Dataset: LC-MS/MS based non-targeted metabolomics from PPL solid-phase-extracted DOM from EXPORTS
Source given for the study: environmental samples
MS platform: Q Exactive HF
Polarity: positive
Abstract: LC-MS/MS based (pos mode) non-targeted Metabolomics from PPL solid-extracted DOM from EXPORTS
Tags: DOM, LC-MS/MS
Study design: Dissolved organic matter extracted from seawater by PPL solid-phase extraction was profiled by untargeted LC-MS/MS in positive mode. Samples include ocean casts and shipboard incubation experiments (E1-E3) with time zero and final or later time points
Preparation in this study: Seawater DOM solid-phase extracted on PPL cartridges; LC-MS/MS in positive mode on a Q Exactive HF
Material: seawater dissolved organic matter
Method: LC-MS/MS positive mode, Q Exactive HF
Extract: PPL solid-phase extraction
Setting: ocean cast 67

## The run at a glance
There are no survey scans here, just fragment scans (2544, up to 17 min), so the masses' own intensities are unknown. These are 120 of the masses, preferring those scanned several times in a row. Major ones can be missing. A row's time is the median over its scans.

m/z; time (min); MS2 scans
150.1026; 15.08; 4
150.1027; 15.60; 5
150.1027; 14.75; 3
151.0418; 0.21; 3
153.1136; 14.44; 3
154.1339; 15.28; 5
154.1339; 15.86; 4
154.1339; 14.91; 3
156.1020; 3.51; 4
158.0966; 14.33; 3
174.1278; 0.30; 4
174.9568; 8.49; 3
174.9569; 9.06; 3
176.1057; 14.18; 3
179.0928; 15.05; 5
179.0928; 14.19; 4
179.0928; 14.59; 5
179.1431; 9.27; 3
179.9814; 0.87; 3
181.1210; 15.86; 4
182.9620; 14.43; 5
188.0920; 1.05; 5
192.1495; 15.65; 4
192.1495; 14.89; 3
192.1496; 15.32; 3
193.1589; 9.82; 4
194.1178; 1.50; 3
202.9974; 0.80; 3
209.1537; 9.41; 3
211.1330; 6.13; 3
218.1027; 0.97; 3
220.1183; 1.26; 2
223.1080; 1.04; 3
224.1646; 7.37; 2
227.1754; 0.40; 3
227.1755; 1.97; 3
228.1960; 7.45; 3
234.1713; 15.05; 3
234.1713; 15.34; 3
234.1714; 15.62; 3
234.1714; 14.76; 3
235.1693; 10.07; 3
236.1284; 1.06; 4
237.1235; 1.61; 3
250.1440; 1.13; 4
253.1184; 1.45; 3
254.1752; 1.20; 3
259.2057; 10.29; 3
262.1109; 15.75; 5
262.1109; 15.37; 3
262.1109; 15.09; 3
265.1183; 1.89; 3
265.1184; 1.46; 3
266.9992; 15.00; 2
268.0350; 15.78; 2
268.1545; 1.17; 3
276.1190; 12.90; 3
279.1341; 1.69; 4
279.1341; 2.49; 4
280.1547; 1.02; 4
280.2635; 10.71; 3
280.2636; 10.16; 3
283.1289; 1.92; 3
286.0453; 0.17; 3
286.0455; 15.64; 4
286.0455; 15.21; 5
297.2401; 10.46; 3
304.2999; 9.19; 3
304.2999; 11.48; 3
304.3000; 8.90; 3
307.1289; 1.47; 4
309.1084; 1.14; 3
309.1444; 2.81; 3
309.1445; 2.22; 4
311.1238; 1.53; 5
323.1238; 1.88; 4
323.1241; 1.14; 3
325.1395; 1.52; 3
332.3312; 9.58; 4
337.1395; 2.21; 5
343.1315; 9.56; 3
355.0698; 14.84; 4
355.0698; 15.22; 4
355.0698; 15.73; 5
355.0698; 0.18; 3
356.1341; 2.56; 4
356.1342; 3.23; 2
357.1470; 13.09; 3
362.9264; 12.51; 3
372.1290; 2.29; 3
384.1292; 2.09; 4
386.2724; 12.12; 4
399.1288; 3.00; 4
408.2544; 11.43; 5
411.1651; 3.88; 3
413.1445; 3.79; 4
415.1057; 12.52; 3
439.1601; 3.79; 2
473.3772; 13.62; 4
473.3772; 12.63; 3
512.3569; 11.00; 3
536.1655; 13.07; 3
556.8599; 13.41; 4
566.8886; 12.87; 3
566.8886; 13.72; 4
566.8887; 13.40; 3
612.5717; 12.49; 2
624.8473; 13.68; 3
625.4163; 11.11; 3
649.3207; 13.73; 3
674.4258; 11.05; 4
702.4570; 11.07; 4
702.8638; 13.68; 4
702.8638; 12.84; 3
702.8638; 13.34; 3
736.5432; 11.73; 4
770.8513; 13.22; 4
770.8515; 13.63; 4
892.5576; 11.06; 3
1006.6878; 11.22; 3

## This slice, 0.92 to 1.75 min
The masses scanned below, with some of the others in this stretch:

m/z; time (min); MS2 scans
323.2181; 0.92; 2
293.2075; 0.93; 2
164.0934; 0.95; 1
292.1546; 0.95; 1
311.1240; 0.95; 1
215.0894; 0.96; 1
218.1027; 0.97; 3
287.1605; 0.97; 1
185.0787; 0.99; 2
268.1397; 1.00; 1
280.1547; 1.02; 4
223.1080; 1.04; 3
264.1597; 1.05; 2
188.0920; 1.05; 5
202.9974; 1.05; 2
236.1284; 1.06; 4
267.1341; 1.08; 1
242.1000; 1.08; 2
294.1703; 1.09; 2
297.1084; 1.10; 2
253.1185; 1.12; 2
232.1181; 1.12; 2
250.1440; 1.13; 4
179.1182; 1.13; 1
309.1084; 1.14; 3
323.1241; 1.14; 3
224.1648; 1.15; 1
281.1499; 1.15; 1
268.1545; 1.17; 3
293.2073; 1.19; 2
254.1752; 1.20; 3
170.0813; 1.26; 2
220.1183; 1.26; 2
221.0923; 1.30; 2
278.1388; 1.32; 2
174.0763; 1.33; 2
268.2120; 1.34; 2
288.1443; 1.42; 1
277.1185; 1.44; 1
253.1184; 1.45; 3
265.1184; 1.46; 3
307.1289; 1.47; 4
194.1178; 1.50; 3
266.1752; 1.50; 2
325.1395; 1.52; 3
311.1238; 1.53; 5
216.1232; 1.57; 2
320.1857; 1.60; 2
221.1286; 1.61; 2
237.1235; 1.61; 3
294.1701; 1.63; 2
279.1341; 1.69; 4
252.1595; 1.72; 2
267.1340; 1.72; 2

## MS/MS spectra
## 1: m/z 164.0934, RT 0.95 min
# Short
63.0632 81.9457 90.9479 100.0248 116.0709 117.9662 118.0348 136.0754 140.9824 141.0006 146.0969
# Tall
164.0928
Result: Low-mass fragments fit 116.0709 C5H10NO2+.

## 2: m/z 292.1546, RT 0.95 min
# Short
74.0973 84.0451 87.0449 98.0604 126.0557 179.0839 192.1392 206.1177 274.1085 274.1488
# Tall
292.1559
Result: Ion formula probably C16H22NO4+. (p = 0.52)

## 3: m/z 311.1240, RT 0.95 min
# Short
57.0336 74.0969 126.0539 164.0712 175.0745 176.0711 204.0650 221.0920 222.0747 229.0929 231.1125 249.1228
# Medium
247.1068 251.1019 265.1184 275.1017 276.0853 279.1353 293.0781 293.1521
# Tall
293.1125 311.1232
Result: Losses from the precursor: CH2O2 to 265.1184. The ion is C14H19N2O6+. This scan alone may not settle the call.

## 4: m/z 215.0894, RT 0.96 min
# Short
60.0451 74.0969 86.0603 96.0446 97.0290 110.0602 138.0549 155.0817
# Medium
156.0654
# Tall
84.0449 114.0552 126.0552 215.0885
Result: Low-mass fragments fit 110.0602 C6H8NO+, 96.0446 C5H6NO+, 84.0449 C4H6NO+, 60.0451 C2H6NO+. Often a marker: 84.0449 (glutamate or glutamine fragment); isomers are possible.

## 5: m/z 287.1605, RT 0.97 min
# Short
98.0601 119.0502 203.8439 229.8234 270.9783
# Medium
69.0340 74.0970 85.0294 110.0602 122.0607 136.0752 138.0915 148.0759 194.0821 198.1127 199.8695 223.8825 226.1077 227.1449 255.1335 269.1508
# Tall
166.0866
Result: Losses from the precursor: H2O to 269.1508. Low-mass fragments fit 138.0915 C8H12NO+, 122.0607 C7H8NO+, 110.0602 C6H8NO+, 74.0970 C4H12N+, 69.0340 C4H5O+. Tentative formulas, best first: C13H23N2O5+ 0.85. The first would be C13H22N2O5 as [M+H]+.

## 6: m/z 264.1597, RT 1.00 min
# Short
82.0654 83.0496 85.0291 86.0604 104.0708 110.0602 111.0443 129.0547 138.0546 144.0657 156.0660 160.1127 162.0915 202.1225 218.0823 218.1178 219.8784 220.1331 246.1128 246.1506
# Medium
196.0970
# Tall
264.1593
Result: Losses from the precursor: H2O to 246.1506, C2H6O to 218.1178, C5H8 to 196.0970. Ion formula probably C15H22NO3+. (p = 0.79)

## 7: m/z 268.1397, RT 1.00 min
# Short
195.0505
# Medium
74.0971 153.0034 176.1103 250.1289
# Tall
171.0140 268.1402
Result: Losses from the precursor: H2O to 250.1289. Low-mass fragments fit 74.0971 C4H12N+.

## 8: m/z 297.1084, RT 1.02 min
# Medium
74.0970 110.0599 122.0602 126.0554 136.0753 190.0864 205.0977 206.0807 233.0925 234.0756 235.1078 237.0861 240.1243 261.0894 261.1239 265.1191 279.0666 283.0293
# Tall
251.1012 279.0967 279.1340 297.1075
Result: Losses from the precursor: 2 H2O to 261.0894, CH2O2 + H2O to 233.0925. Ion formula probably C13H17N2O6+. This scan alone may not settle the call.

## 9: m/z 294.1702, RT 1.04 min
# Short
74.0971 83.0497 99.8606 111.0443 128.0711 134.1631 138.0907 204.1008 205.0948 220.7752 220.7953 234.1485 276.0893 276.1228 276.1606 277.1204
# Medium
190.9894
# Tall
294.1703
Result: Losses from the precursor: H2O to 276.1606. Ion formula probably C16H24NO4+. This scan alone may not settle the call.

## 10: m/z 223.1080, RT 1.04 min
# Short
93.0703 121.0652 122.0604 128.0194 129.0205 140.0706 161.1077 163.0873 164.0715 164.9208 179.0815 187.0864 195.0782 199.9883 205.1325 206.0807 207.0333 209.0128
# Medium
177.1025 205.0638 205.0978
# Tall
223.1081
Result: Losses from the precursor: H2O to 205.0978, 2 H2O to 187.0864, CH2O2 to 177.1025, C2H4O2 to 163.0873. Ion formula probably C11H15N2O3+. (p = 0.80)

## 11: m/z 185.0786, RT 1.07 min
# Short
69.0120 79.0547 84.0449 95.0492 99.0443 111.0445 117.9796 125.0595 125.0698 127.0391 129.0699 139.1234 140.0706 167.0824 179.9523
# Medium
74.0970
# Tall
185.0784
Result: Low-mass fragments fit 140.0706 C7H10NO2+, 127.0391 C6H7O3+, 111.0445 C6H7O2+.

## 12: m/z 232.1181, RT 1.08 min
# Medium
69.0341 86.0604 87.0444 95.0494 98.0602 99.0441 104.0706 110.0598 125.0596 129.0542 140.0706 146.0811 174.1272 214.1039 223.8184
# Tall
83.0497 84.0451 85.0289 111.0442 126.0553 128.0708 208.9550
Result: Losses from the precursor: C6H10O4 to 86.0604. The ion is C10H18NO5+. This ion alone may not settle the call. (p = 0.92)

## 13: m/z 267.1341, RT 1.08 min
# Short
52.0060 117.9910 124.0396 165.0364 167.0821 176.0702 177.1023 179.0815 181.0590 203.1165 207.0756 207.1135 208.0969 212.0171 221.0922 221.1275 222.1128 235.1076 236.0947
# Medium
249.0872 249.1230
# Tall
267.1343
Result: Losses from the precursor: CH4O to 235.1076, CH3NO to 222.1128, C2H6O to 221.0922, C3H9NO2 to 176.0702. Fragment formulas: 221.0922 C11H13N2O3+, 208.0969 C11H14NO3+. Ion formula probably C13H19N2O4+.

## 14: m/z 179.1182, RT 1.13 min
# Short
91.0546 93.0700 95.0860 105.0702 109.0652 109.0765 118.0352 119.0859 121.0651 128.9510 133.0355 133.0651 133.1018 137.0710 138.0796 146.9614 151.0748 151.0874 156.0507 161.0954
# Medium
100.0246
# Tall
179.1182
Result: Losses from the precursor: C2H4 to 151.0874, C3H6 to 137.0710. Ion formula probably C10H15N2O+. This spectrum alone may not be enough to confirm it.

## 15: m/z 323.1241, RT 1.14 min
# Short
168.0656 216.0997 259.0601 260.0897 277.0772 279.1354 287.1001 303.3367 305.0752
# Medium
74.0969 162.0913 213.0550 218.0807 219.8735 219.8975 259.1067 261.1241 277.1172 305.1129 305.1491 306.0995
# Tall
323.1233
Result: Losses from the precursor: NH3 to 306.0995, CO2 to 279.1354. Assigned product ions: 261.1241 C14H17N2O3+, 213.0550 C13H9O3+, 74.0969 C4H12N+. The ion is C15H19N2O6+.

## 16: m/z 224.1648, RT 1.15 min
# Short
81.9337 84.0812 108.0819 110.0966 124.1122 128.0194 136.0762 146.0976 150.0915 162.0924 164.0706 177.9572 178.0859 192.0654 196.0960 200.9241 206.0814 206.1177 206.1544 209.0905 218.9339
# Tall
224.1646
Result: Losses from the precursor: H2O to 206.1544. Ion formula probably C13H22NO2+. This scan alone may not settle the call.

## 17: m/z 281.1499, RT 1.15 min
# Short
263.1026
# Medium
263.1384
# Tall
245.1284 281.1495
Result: Losses from the precursor: 2 H2O to 245.1284. The ion is C14H21N2O4+. This scan alone may not settle the call. (p = 0.93)

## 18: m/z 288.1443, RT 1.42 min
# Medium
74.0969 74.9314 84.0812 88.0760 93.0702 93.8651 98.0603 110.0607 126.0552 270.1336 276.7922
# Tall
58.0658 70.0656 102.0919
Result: The ion is C13H22NO6+. (p = 0.93)

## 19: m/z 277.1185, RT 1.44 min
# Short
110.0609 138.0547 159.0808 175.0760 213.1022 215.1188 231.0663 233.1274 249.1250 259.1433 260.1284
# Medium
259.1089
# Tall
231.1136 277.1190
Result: Fragment formulas: 259.1089 C14H15N2O3+, 231.1136 C13H15N2O2+. The ion is C14H17N2O4+. (p = 1.00)

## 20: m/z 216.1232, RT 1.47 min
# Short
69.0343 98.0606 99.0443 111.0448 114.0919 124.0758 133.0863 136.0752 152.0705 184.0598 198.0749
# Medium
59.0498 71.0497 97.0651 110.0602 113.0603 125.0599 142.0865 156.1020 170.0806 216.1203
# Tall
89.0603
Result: Losses from the precursor: C2H4O2 to 156.1020, C3H9NO2 to 125.0599. Assigned product ions: 156.1020 C8H14NO2+, 142.0865 C7H12NO2+, 125.0599 C7H9O2+, 97.0651 C6H9O+, 89.0603 C4H9O2+, 59.0498 C3H7O+. Ion C10H18NO4+, likely [M+H]+ of C10H17NO4; structure open. (p = 0.75)

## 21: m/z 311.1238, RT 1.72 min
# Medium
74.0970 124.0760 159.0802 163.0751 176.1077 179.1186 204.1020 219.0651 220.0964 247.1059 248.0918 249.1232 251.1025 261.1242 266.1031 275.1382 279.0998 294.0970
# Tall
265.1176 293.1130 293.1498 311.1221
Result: Losses from the precursor: H2O to 293.1130, CH3NO to 266.1031, C2H4O2 to 251.1025. Low-mass fragments fit 124.0760 C7H10NO+, 74.0970 C4H12N+.

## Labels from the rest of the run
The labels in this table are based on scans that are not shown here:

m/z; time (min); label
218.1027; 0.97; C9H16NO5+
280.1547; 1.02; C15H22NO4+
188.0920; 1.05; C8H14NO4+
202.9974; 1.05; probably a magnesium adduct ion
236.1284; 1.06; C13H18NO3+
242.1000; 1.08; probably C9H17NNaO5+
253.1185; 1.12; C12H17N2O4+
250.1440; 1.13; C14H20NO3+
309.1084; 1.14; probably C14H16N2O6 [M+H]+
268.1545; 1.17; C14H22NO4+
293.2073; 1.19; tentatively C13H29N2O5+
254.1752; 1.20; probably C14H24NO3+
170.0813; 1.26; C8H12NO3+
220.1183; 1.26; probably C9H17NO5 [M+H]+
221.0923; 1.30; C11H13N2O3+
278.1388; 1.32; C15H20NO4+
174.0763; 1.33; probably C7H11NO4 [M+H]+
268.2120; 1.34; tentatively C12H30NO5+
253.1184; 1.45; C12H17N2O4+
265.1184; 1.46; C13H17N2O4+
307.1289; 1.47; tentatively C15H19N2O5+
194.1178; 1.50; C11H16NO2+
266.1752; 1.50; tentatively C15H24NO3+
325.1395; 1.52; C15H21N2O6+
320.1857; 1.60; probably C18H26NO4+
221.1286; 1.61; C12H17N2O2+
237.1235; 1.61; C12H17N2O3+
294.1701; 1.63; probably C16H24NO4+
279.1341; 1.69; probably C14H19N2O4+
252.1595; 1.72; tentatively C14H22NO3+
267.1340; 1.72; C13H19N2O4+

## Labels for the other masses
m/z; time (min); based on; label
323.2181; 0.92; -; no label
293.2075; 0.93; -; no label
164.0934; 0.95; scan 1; no label
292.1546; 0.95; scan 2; tentatively C16H22NO4+
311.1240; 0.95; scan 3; probably C14H19N2O6+
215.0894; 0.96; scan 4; no label
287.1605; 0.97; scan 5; no label
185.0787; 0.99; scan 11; no label
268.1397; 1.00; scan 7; no label
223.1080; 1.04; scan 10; tentatively C11H15N2O3+
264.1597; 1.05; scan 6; tentatively C15H22NO3+
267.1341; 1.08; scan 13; tentatively C13H19N2O4+
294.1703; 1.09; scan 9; tentatively C16H24NO4+
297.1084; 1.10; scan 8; tentatively C13H17N2O6+
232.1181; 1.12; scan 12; probably C10H18NO5+
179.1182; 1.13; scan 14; tentatively C10H15N2O+
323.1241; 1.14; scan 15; probably C15H19N2O6+
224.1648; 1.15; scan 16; tentatively C13H22NO2+
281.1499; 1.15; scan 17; probably C14H21N2O4+
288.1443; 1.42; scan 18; C13H22NO6+
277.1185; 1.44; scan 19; C14H17N2O4+
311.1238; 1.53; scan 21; no label
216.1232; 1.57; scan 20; probably C10H17NO4 [M+H]+